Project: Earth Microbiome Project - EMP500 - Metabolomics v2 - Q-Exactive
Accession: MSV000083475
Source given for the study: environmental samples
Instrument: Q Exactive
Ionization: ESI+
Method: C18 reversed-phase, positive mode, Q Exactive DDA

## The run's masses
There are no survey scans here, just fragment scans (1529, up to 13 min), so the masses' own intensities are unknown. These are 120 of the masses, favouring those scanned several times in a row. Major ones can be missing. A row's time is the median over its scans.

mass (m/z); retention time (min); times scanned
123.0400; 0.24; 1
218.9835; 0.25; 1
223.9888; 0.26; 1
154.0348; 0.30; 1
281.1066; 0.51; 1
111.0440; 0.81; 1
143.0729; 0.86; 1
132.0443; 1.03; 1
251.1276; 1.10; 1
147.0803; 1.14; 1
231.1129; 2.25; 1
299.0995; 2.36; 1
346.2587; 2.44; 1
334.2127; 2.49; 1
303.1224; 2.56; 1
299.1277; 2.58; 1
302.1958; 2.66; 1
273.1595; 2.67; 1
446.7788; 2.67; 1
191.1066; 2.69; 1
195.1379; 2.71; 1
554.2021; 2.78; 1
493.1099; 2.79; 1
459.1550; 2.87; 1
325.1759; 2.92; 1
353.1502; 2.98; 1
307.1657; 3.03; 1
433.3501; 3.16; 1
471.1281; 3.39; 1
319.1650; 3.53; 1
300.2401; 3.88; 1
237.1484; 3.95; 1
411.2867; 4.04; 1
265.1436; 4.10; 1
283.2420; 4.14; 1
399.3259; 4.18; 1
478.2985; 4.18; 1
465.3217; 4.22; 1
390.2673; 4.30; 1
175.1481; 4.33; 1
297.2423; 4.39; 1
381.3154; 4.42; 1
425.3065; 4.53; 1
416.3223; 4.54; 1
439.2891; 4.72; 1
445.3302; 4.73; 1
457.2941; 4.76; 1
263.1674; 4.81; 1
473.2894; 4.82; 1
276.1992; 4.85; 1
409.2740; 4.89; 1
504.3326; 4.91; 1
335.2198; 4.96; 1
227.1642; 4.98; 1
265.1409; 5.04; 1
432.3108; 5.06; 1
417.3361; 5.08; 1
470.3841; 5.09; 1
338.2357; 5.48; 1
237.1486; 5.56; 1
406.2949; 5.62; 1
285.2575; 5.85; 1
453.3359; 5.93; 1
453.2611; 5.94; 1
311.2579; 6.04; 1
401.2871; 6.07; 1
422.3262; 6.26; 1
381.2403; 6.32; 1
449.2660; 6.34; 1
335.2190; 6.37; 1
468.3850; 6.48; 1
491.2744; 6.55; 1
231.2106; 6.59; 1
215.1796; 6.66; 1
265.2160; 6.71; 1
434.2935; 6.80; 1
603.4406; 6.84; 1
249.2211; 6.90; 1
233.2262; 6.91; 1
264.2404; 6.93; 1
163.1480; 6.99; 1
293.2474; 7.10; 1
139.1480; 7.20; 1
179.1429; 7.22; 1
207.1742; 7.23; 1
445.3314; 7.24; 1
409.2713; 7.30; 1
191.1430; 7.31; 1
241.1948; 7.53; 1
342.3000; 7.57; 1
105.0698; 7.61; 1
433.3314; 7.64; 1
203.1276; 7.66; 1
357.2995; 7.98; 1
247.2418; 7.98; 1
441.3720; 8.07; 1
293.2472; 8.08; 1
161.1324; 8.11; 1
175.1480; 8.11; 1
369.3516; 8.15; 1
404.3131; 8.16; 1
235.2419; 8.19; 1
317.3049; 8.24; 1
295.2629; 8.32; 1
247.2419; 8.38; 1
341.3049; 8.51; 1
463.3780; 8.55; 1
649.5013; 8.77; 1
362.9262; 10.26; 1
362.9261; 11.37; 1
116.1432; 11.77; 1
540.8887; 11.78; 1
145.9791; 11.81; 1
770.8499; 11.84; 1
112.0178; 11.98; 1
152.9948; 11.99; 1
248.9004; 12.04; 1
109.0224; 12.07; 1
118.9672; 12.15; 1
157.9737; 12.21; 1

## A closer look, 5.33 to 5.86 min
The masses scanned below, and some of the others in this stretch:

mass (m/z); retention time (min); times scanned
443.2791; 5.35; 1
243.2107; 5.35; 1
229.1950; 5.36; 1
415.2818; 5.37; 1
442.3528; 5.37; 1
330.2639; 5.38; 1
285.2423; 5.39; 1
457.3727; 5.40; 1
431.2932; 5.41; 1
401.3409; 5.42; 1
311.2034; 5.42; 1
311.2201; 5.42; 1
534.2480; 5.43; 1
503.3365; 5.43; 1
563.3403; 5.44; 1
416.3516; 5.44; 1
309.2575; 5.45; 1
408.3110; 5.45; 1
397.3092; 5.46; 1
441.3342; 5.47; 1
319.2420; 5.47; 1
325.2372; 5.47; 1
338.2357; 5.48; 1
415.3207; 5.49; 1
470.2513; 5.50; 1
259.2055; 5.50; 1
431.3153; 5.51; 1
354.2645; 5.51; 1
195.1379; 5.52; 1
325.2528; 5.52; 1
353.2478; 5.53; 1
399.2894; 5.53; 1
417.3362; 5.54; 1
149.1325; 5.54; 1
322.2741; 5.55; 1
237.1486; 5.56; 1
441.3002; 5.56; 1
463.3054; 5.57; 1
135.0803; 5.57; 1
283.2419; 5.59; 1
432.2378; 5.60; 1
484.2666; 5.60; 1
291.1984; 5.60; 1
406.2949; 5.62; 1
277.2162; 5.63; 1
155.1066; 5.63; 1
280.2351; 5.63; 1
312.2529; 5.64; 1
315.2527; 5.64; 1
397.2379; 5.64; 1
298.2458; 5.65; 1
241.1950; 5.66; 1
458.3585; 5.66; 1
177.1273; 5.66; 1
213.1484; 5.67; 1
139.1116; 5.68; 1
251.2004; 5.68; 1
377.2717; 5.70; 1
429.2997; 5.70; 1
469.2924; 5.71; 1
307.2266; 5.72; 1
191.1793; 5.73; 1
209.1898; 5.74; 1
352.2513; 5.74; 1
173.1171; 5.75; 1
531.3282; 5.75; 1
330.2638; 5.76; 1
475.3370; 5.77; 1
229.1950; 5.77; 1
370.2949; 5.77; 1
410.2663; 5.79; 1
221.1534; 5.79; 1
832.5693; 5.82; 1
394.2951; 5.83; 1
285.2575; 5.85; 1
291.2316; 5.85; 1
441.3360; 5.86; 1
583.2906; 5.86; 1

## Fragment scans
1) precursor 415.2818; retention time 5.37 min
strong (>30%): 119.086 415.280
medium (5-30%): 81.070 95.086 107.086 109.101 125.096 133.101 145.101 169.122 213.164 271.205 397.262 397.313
C24H40NaO4+; most likely C24H40O4 as [M+Na]+. No structure assigned. Class: Steroids and steroid derivatives.
Structure candidates for C24H40O4 [M+Na]+, most likely first:
  3-keto Petromyzonol, CC(CCCO)C1CCC2C3C(O)CC4CC(=O)CCC4(C)C3CC(O)C12C, p=16%
  COC(=O)CC(C)C1CCC2C3C(O)CC4CC(O)CCC4(C)C3CCC12C, p=5%
  CC(CCC(=O)O)C1CCC2C3CCC4(O)CC(O)CCC4(C)C3CCC12C, p=4%
  ChenoDeoxyCholic acid, CC(CCC(=O)O)C1CCC2C3C(O)CC4CC(O)CCC4(C)C3CCC12C, p=4%
  Deoxycholic acid, CC(CCC(=O)O)C1CCC2C3CCC4CC(O)CCC4(C)C3CC(O)C12C, p=4%
  not listed, p=67%
Peaks:
  415.280: precursor
  271.205: C19H27O+
  213.164: C16H21+
  169.122: C10H17O2+
  145.101: C11H13+
  133.101: C10H13+
  125.096: C8H13O+
  119.086: C9H11+
  109.101: C8H13+
  107.086: C8H11+
  95.086: C7H11+
  81.070: C6H9+

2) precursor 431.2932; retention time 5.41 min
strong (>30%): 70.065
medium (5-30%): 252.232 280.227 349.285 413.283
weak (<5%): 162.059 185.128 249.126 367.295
Best ion formula, uncertain: C22H43N2O4S+.
Peaks:
  413.283: C22H41N2O3S+ (H2O lost)
  349.285: C21H37N2O2+
  280.227: C17H30NO2+ (C5H13NO2S lost)
  252.232: C16H30NO+ (C6H13NO3S lost)
  70.065: C4H8N+

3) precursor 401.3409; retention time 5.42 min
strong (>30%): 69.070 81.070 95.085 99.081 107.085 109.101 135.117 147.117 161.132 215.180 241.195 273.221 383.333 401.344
Tentative: 24-oxocholesterol (LMST01010133) (C27H44O2, [M+H]+), CC(C)C(=O)CCC(C)C1CCC2C3CC=C4CC(O)CCC4(C)C3CCC12C, or a close isomer. (Lipids and lipid-like molecules > Steroids and steroid derivatives).
Peaks:
  401.344: precursor
  273.221: C19H29O+ (C8H16O lost)
  241.195: C18H25+ (C9H20O2 lost)
  215.180: C16H23+ (C11H22O2 lost)
  161.132: C12H17+
  147.117: C11H15+
  109.101: C8H13+
  107.085: C8H11+
  95.085: C7H11+
  81.070: C6H9+
  69.070: C5H9+

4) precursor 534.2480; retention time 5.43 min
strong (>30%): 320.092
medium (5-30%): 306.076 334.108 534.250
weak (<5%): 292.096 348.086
Tentative formulas, best first: C31H36NO7+, score 0.82; C23H40N3O9S+, score 0.11. If right, neutral C31H35NO7, [M+H]+. Under C31H36NO7+: peaks explained: 334.108 C20H16NO4+, 320.092 C19H14NO4+, 306.076 C18H12NO4+. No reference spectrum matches.

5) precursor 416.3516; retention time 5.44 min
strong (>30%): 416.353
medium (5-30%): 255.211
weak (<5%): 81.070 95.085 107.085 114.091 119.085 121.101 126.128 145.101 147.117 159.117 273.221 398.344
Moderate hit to Tomatidine, CC1CCC2(NC1)OC1CC3C4CCC5CC(O)CCC5(C)C4CCC3(C)C1C2C; C27H45NO2 as [M+H]+. The formula is firmer than the structure. Class: Steroids and steroid derivatives.
Peaks:
  416.353: precursor
  273.221: C19H29O+ (C8H17NO lost)
  255.211: C19H27+ (C8H19NO2 lost)
  159.117: C12H15+
  147.117: C11H15+
  145.101: C11H13+
  126.128: C8H16N+
  119.085: C9H11+
  114.091: C6H12NO+
  107.085: C8H11+
  95.085: C7H11+
  81.070: C6H9+

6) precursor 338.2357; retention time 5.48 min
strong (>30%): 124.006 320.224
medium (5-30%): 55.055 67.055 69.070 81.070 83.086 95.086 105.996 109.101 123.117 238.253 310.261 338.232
C16H36NO4S+; most likely C16H35NO4S as [M+H]+. No structure assigned. Class: Organic sulfonic acids and derivatives.
Structure candidates for C16H35NO4S [M+H]+, most likely first:
  CCCCCCCCCCCCCC(O)C(N)CS(=O)(=O)O (in silico), p=14%
  CCCCCCCCCCCCC(O)CC(N)CS(=O)(=O)O (in silico), p=4%
  not listed, p=82%
Peaks:
  338.232: precursor
  238.253: C16H32N+
  124.006: C2H6NO3S+
  123.117: C9H15+
  109.101: C8H13+
  105.996: C2H4NO2S+
  95.086: C7H11+
  83.086: C6H11+
  81.070: C6H9+
  69.070: C5H9+
  67.055: C5H7+
  55.055: C4H7+

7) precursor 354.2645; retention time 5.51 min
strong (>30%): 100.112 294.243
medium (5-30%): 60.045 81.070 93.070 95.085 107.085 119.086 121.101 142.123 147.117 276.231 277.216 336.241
Precursor loses C2H4O2 to 294.243. Tentative formulas, best first: C20H36NO4+, score 0.51. Under C20H36NO4+: assigned product ions: 294.243 C18H32NO2+, 277.216 C18H29O2+, 276.231 C18H30NO+, 147.117 C11H15+, 119.086 C9H11+, 107.085 C8H11+, 95.085 C7H11+, 93.070 C7H9+, 81.070 C6H9+. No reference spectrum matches.

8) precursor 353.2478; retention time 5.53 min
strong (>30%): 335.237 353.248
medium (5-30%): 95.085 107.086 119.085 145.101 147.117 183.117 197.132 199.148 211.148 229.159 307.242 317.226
Composition C24H33O2+; not identified further. Class: Steroids and steroid derivatives.
Peaks:
  353.248: precursor
  335.237: C24H31O+ (H2O lost)
  317.226: C24H29+ (2 H2O lost)
  307.242: C23H31+ (CH2O2 lost)
  229.159: C16H21O+ (C8H12O lost)
  211.148: C16H19+ (C8H14O2 lost)
  199.148: C15H19+ (C9H14O2 lost)
  197.132: C15H17+ (C9H16O2 lost)
  183.117: C14H15+ (C10H18O2 lost)
  147.117: C11H15+
  145.101: C11H13+
  119.085: C9H11+
  107.086: C8H11+
  95.085: C7H11+

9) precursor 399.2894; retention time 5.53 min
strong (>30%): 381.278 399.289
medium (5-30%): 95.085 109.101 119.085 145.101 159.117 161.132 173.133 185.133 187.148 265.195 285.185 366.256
Composition C26H39O3+; not identified further.
Structure candidates, most likely first:
  CC=C1C(O)C2C(CC(O)C3(C)C(C(C)CCC(=O)O)CCC23)C2(C)CCC(O)CC12 as [M+H-2H2O]+, p=16%
  CC=C1C(=O)C2C(CCC3(C)C(C(C)CCC(=O)O)CCC23)C2(C)CCC(O)CC12 as [M+H-H2O]+, p=5%
  not listed, p=79%
Peaks:
  399.289: precursor
  381.278: C26H37O2+ (H2O lost)
  366.256: C25H34O2+•
  285.185: C19H25O2+ (C7H14O lost)
  265.195: C20H25+ (C6H14O3 lost)
  187.148: C14H19+
  185.133: C14H17+
  173.133: C13H17+
  161.132: C12H17+
  159.117: C12H15+
  145.101: C11H13+
  119.085: C9H11+
  109.101: C8H13+
  95.085: C7H11+

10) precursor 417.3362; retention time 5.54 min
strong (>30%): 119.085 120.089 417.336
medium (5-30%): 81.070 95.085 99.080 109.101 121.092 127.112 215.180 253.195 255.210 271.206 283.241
Composition C27H45O3+; not identified further. Class: Steroids and steroid derivatives.
Peaks:
  417.336: precursor
  283.241: C21H31+ (C6H14O3 lost)
  271.206: C19H27O+ (C8H18O2 lost)
  255.210: C19H27+ (C8H18O3 lost)
  215.180: C16H23+
  127.112: C8H15O+
  119.085: C9H11+
  109.101: C8H13+
  99.080: C6H11O+
  95.085: C7H11+
  81.070: C6H9+

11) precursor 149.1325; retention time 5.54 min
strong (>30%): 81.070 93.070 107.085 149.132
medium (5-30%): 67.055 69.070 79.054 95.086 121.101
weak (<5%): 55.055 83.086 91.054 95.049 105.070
Composition C11H17+; not identified further.
Peaks:
  149.132: precursor
  107.085: C8H11+ (C3H6 lost)
  95.086: C7H11+ (C4H6 lost)
  93.070: C7H9+ (C4H8 lost)
  91.054: C7H7+ (C4H10 lost)
  83.086: C6H11+ (C5H6 lost)
  81.070: C6H9+ (C5H8 lost)
  79.054: C6H7+ (C5H10 lost)
  69.070: C5H9+ (C6H8 lost)
  67.055: C5H7+ (C6H10 lost)
  55.055: C4H7+ (C7H10 lost)

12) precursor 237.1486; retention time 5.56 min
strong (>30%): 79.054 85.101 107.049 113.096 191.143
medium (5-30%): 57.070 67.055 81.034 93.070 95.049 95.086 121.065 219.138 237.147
Composition C14H21O3+; not identified further.
Peaks:
  237.147: precursor
  219.138: C14H19O2+ (H2O lost)
  191.143: C13H19O+ (CH2O2 lost)
  121.065: C8H9O+ (C6H12O2 lost)
  113.096: C7H13O+ (C7H8O2 lost)
  107.049: C7H7O+ (C7H14O2 lost)
  95.086: C7H11+ (C7H10O3 lost)
  95.049: C6H7O+ (C8H14O2 lost)
  93.070: C7H9+ (C7H12O3 lost)
  85.101: C6H13+ (C8H8O3 lost)
  81.034: C5H5O+ (C9H16O2 lost)
  79.054: C6H7+ (C8H14O3 lost)
  67.055: C5H7+ (C9H14O3 lost)
  57.070: C4H9+ (C10H12O3 lost)

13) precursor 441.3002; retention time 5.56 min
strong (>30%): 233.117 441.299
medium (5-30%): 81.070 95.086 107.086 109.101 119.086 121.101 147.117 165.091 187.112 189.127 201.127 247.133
Composition C28H41O4+; not identified further.
Peaks:
  441.299: precursor
  247.133: C15H19O3+ (C13H22O lost)
  233.117: C14H17O3+
  201.127: C14H17O+
  189.127: C13H17O+
  187.112: C13H15O+
  165.091: C10H13O2+
  147.117: C11H15+
  119.086: C9H11+
  109.101: C8H13+
  107.086: C8H11+
  95.086: C7H11+
  81.070: C6H9+

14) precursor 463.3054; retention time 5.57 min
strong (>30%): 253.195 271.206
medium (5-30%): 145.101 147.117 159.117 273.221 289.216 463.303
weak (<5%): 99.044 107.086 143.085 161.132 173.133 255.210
Composition C27H43O6+; not identified further.
Peaks:
  463.303: precursor
  289.216: C19H29O2+ (C8H14O4 lost)
  273.221: C19H29O+ (C8H14O5 lost)
  271.206: C19H27O+ (C8H16O5 lost)
  255.210: C19H27+
  253.195: C19H25+
  161.132: C12H17+
  159.117: C12H15+
  147.117: C11H15+
  145.101: C11H13+

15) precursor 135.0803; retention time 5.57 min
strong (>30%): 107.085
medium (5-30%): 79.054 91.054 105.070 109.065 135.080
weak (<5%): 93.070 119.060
Composition C9H11O+; not identified further. Class: Benzene and substituted derivatives.
Peaks:
  135.080: precursor
  109.065: C7H9O+ (C2H2 lost)
  107.085: C8H11+ (CO lost)
  105.070: C8H9+ (CH2O lost)
  93.070: C7H9+ (C2H2O lost)
  91.054: C7H7+ (C2H4O lost)
  79.054: C6H7+ (C3H4O lost)

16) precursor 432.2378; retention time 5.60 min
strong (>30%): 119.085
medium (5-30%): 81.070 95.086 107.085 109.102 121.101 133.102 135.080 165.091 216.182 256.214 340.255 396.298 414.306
Composition C24H34NO6+; not identified further.
Peaks:
  165.091: C10H13O2+
  135.080: C9H11O+
  133.102: C10H13+
  119.085: C9H11+
  109.102: C8H13+
  107.085: C8H11+
  95.086: C7H11+
  81.070: C6H9+

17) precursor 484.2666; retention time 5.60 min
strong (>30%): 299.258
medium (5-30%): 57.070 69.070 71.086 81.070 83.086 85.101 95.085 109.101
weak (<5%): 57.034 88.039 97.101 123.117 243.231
Composition C21H43NO9P+; not identified further. Class: Glycerophospholipids.
Peaks:
  299.258: C18H35O3+ (C3H8NO6P lost)
  109.101: C8H13+
  95.085: C7H11+
  85.101: C6H13+
  83.086: C6H11+
  81.070: C6H9+
  71.086: C5H11+
  69.070: C5H9+
  57.070: C4H9+

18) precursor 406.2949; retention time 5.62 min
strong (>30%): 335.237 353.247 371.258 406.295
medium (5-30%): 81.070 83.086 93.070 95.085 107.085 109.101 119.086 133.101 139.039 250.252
Composition C24H40NO4+; not identified further. Class: Steroids and steroid derivatives.
Peaks:
  406.295: precursor
  371.258: C24H35O3+ (H2O + NH3 lost)
  353.247: C24H33O2+ (2 H2O + NH3 lost)
  335.237: C24H31O+
  139.039: C7H7O3+
  133.101: C10H13+
  119.086: C9H11+
  109.101: C8H13+
  107.085: C8H11+
  95.085: C7H11+
  93.070: C7H9+
  83.086: C6H11+
  81.070: C6H9+

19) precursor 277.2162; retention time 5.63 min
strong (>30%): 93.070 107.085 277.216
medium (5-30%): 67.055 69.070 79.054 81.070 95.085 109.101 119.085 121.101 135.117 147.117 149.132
Composition C18H29O2+; not identified further.
Peaks:
  277.216: precursor
  149.132: C11H17+ (C7H12O2 lost)
  147.117: C11H15+ (C7H14O2 lost)
  119.085: C9H11+ (C9H18O2 lost)
  109.101: C8H13+ (C10H16O2 lost)
  107.085: C8H11+ (C10H18O2 lost)
  95.085: C7H11+ (C11H18O2 lost)
  93.070: C7H9+ (C11H20O2 lost)
  81.070: C6H9+ (C12H20O2 lost)
  79.054: C6H7+ (C12H22O2 lost)
  69.070: C5H9+
  67.055: C5H7+

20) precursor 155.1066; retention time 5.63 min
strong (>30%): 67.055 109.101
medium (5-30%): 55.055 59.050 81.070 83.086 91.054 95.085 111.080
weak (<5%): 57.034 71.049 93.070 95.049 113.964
C9H15O2+; most likely C9H14O2 as [M+H]+. No structure assigned.
Peaks:
  111.080: C7H11O+ (C2H4O lost)
  109.101: C8H13+ (CH2O2 lost)
  95.085: C7H11+ (C2H4O2 lost)
  91.054: C7H7+
  83.086: C6H11+ (C3H4O2 lost)
  81.070: C6H9+ (C3H6O2 lost)
  67.055: C5H7+ (C4H8O2 lost)
  59.050: C3H7O+ (C6H8O lost)
  55.055: C4H7+ (C5H8O2 lost)

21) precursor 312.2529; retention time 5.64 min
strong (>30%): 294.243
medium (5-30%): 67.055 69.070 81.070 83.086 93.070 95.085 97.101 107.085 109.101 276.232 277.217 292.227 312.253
Composition C18H34NO3+; not identified further.
Peaks:
  312.253: precursor
  294.243: C18H32NO2+ (H2O lost)
  277.217: C18H29O2+ (H2O + NH3 lost)
  276.232: C18H30NO+ (2 H2O lost)
  109.101: C8H13+
  107.085: C8H11+
  97.101: C7H13+
  95.085: C7H11+
  93.070: C7H9+
  83.086: C6H11+
  81.070: C6H9+
  69.070: C5H9+
  67.055: C5H7+

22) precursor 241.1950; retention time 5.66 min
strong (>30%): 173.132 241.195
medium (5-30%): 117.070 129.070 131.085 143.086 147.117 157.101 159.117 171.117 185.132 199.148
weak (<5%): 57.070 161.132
Composition C18H25+; not identified further.
Peaks:
  241.195: precursor
  199.148: C15H19+ (C3H6 lost)
  185.132: C14H17+ (C4H8 lost)
  173.132: C13H17+ (C5H8 lost)
  171.117: C13H15+ (C5H10 lost)
  161.132: C12H17+ (C6H8 lost)
  159.117: C12H15+ (C6H10 lost)
  157.101: C12H13+ (C6H12 lost)
  147.117: C11H15+ (C7H10 lost)
  143.086: C11H11+ (C7H14 lost)
  131.085: C10H11+ (C8H14 lost)
  129.070: C10H9+ (C8H16 lost)
  117.070: C9H9+ (C9H16 lost)
  57.070: C4H9+ (C14H16 lost)

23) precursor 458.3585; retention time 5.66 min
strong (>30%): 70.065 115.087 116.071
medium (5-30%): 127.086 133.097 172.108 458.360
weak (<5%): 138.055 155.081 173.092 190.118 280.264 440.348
Composition C24H48N3O5+; not identified further. Class: Carboxylic acids and derivatives.
Peaks:
  458.360: precursor
  190.118: C7H16N3O3+
  172.108: C7H14N3O2+
  133.097: C5H13N2O2+
  127.086: C6H11N2O+
  116.071: C5H10NO2+
  115.087: C5H11N2O+
  70.065: C4H8N+

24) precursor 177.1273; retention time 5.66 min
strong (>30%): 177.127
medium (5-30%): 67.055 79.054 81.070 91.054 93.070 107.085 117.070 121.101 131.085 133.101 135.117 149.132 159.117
Composition C12H17O+; not identified further.
Peaks:
  177.127: precursor
  159.117: C12H15+ (H2O lost)
  149.132: C11H17+ (CO lost)
  133.101: C10H13+ (C2H4O lost)
  131.085: C10H11+ (C2H6O lost)
  117.070: C9H9+ (C3H8O lost)
  107.085: C8H11+ (C4H6O lost)
  93.070: C7H9+ (C5H8O lost)
  91.054: C7H7+ (C5H10O lost)
  81.070: C6H9+ (C6H8O lost)
  79.054: C6H7+ (C6H10O lost)
  67.055: C5H7+ (C7H10O lost)

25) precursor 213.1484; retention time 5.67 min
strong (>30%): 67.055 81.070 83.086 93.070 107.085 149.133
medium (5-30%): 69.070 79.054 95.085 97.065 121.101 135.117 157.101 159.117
Composition C12H21O3+; not identified further.
Peaks:
  159.117: C12H15+ (3 H2O lost)
  149.133: C11H17+ (CH2O2 + H2O lost)
  107.085: C8H11+ (C4H10O3 lost)
  97.065: C6H9O+ (C6H12O2 lost)
  95.085: C7H11+ (C5H10O3 lost)
  93.070: C7H9+ (C5H12O3 lost)
  83.086: C6H11+ (C6H10O3 lost)
  81.070: C6H9+ (C6H12O3 lost)
  79.054: C6H7+ (C6H14O3 lost)
  69.070: C5H9+ (C7H12O3 lost)
  67.055: C5H7+ (C7H14O3 lost)

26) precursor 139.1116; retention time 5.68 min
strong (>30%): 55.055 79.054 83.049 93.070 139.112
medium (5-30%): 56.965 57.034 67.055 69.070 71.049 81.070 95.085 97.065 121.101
Composition C9H15O+; not identified further. May be an in-source fragment.
Peaks:
  139.112: precursor
  97.065: C6H9O+ (C3H6 lost)
  95.085: C7H11+ (C2H4O lost)
  93.070: C7H9+ (C2H6O lost)
  83.049: C5H7O+ (C4H8 lost)
  81.070: C6H9+ (C3H6O lost)
  79.054: C6H7+ (C3H8O lost)
  71.049: C4H7O+ (C5H8 lost)
  69.070: C5H9+ (C4H6O lost)
  67.055: C5H7+ (C4H8O lost)
  57.034: C3H5O+ (C6H10 lost)
  55.055: C4H7+ (C5H8O lost)

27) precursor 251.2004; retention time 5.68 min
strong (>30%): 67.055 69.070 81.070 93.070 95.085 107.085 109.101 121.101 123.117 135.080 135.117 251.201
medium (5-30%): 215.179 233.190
Composition C16H27O2+; not identified further.
Peaks:
  251.201: precursor
  233.190: C16H25O+ (H2O lost)
  215.179: C16H23+ (2 H2O lost)
  135.080: C9H11O+ (C7H16O lost)
  123.117: C9H15+ (C7H12O2 lost)
  109.101: C8H13+ (C8H14O2 lost)
  107.085: C8H11+ (C8H16O2 lost)
  95.085: C7H11+ (C9H16O2 lost)
  93.070: C7H9+ (C9H18O2 lost)
  81.070: C6H9+ (C10H18O2 lost)
  69.070: C5H9+ (C11H18O2 lost)
  67.055: C5H7+ (C11H20O2 lost)

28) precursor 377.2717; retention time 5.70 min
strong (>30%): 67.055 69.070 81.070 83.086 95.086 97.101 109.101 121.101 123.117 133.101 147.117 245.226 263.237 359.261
Formula C20H40O4S ([M+H]+), rings plus double bonds: 1. No structure assigned.
Peaks:
  359.261: C20H39O3S+ (H2O lost)
  263.237: C18H31O+
  245.226: C18H29+
  147.117: C11H15+
  133.101: C10H13+
  123.117: C9H15+
  109.101: C8H13+
  97.101: C7H13+
  95.086: C7H11+
  83.086: C6H11+
  81.070: C6H9+
  69.070: C5H9+
  67.055: C5H7+

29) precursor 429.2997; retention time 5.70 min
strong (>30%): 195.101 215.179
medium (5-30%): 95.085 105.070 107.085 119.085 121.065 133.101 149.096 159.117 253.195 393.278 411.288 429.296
Composition C27H41O4+; not identified further.
Peaks:
  429.296: precursor
  411.288: C27H39O3+ (H2O lost)
  393.278: C27H37O2+ (2 H2O lost)
  253.195: C19H25+ (C8H16O4 lost)
  215.179: C16H23+
  195.101: C11H15O3+
  159.117: C12H15+
  149.096: C10H13O+
  133.101: C10H13+
  121.065: C8H9O+
  119.085: C9H11+
  107.085: C8H11+
  105.070: C8H9+
  95.085: C7H11+

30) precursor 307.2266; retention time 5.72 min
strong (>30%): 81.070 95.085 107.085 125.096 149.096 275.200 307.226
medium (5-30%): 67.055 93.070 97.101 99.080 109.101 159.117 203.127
Composition C19H31O3+; not identified further.
Structure candidates for C19H30O3 [M+H]+, most likely first:
  CCC=CCC1C(=O)C=CC1CCCCCCCC(=O)OC, p=10%
  not listed, p=90%
Peaks:
  307.226: precursor
  275.200: C18H27O2+ (CH4O lost)
  159.117: C12H15+ (C7H16O3 lost)
  149.096: C10H13O+ (C9H18O2 lost)
  125.096: C8H13O+ (C11H18O2 lost)
  109.101: C8H13+ (C11H18O3 lost)
  107.085: C8H11+
  99.080: C6H11O+
  97.101: C7H13+
  95.085: C7H11+
  93.070: C7H9+
  81.070: C6H9+
  67.055: C5H7+

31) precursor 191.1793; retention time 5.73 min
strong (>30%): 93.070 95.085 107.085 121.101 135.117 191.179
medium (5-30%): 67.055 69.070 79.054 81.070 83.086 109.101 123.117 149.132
Composition C14H23+; not identified further.
Peaks:
  191.179: precursor
  149.132: C11H17+ (C3H6 lost)
  123.117: C9H15+ (C5H8 lost)
  109.101: C8H13+ (C6H10 lost)
  107.085: C8H11+ (C6H12 lost)
  95.085: C7H11+ (C7H12 lost)
  93.070: C7H9+ (C7H14 lost)
  83.086: C6H11+ (C8H12 lost)
  81.070: C6H9+ (C8H14 lost)
  79.054: C6H7+ (C8H16 lost)
  69.070: C5H9+ (C9H14 lost)
  67.055: C5H7+ (C9H16 lost)

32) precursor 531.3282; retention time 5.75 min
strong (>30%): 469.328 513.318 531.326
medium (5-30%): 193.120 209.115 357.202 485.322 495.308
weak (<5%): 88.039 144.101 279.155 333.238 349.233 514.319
Best ion formula, uncertain: C29H48NaO7+. This ion alone may not settle the call.
Peaks:
  531.326: precursor
  513.318: C29H46NaO6+ (H2O lost)
  469.328: C28H46NaO4+ (CH2O3 lost)
  209.115: C10H18NaO3+
  193.120: C10H18NaO2+

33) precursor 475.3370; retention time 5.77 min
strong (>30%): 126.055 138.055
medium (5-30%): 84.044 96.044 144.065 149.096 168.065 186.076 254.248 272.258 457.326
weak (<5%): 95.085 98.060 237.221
C24H47N2O7+; most likely C24H46N2O7 as [M+H]+. No structure assigned.
Peaks:
  457.326: C24H45N2O6+ (H2O lost)
  272.258: C16H34NO2+
  254.248: C16H32NO+
  237.221: C16H29O+
  186.076: C8H12NO4+
  168.065: C8H10NO3+
  149.096: C10H13O+
  144.065: C6H10NO3+
  138.055: C7H8NO2+
  126.055: C6H8NO2+
  98.060: C5H8NO+
  96.044: C5H6NO+
  95.085: C7H11+
  84.044: C4H6NO+

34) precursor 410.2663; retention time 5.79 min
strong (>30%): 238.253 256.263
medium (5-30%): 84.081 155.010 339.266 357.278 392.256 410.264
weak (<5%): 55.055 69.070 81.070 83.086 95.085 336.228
Level 3: related to LPE O-18:2, with -C4H6 (-54.0470 Da). Likely C19H40NO6P, observed as [M+H]+. The link is tentative.
Peaks:
  410.264: precursor
  256.263: C16H34NO+ (C3H7O5P lost)
  238.253: C16H32N+ (C3H9O6P lost)
  155.010: C3H8O5P+
  95.085: C7H11+
  84.081: C5H10N+
  83.086: C6H11+
  81.070: C6H9+
  69.070: C5H9+
  55.055: C4H7+

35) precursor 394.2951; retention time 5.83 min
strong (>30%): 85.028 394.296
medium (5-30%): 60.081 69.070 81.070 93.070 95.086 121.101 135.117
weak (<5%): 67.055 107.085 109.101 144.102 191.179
Composition C23H40NO4+; not identified further. Class: Fatty Acyls.
Peaks:
  394.296: precursor
  191.179: C14H23+
  144.102: C7H14NO2+
  107.085: C8H11+
  95.086: C7H11+
  93.070: C7H9+
  85.028: C4H5O2+
  81.070: C6H9+
  69.070: C5H9+
  67.055: C5H7+
  60.081: C3H10N+

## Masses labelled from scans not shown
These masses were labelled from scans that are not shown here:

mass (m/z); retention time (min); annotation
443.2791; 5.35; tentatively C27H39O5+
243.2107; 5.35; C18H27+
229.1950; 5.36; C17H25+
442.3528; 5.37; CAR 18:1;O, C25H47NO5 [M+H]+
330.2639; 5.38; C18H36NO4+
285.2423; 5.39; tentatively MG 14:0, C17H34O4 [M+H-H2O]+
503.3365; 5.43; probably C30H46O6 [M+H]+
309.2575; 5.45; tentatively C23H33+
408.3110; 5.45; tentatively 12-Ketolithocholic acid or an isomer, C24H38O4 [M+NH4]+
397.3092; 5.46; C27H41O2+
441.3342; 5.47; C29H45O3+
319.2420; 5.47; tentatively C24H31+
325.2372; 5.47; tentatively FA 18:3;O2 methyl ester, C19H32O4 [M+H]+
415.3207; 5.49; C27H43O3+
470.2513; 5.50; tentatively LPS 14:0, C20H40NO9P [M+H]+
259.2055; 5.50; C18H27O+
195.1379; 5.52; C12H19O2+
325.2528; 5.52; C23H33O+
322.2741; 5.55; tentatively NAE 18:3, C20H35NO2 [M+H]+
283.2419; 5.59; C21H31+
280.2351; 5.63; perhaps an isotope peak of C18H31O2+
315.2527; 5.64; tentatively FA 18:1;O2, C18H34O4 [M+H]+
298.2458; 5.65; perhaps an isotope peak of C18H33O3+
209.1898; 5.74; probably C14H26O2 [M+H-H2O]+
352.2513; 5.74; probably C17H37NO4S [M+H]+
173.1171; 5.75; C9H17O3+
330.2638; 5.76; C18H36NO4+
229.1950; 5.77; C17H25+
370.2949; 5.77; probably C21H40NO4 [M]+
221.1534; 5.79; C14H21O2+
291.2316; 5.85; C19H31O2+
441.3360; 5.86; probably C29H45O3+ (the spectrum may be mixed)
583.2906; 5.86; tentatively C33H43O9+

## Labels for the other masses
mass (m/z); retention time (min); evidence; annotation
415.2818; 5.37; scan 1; probably C24H40O4 [M+Na]+
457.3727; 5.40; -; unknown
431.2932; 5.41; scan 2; tentatively C22H43N2O4S+
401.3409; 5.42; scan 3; tentatively 24-oxocholesterol (LMST01010133) or an isomer, C27H44O2 [M+H]+
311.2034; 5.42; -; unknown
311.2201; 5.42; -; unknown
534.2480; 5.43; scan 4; unknown
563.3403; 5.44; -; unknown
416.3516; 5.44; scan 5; tentatively Tomatidine or an isomer, C27H45NO2 [M+H]+
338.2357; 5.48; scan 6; probably C16H35NO4S [M+H]+
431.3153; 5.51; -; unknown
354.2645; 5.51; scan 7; unknown
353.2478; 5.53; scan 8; C24H33O2+
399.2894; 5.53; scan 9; C26H39O3+
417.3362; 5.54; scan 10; C27H45O3+
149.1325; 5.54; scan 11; C11H17+
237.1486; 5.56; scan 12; C14H21O3+
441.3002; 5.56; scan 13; C28H41O4+
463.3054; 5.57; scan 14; C27H43O6+
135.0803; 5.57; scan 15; C9H11O+
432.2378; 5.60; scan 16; C24H34NO6+
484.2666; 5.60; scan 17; C21H43NO9P+
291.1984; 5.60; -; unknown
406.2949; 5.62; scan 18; C24H40NO4+
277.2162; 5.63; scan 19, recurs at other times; C18H29O2+ (perhaps background, or a peak's tail)
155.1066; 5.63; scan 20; probably C9H14O2 [M+H]+
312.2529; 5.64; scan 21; C18H34NO3+
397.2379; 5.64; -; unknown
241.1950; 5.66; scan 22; C18H25+
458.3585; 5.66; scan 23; C24H48N3O5+
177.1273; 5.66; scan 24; C12H17O+
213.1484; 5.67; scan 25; C12H21O3+
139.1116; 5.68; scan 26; C9H15O+
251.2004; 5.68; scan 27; C16H27O2+
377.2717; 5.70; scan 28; probably C20H40O4S [M+H]+
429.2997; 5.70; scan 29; C27H41O4+
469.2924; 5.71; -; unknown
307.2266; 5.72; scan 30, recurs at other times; C19H31O3+ (perhaps background, or a peak's tail)
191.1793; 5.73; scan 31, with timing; probably [M+H-2H2O]+ of the molecule that gives 209.1898 (C14H26O2)
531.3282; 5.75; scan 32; tentatively C29H48NaO7+
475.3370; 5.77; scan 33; probably C24H46N2O7 [M+H]+
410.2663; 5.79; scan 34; probably C19H40NO6P [M+H]+
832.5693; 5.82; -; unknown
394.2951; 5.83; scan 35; C23H40NO4+
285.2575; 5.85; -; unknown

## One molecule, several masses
- At 5.74 min, 2 masses probably come from one molecule, C14H26O2: 209.1898 [M+H-H2O]+ and 191.1793 [M+H-2H2O]+.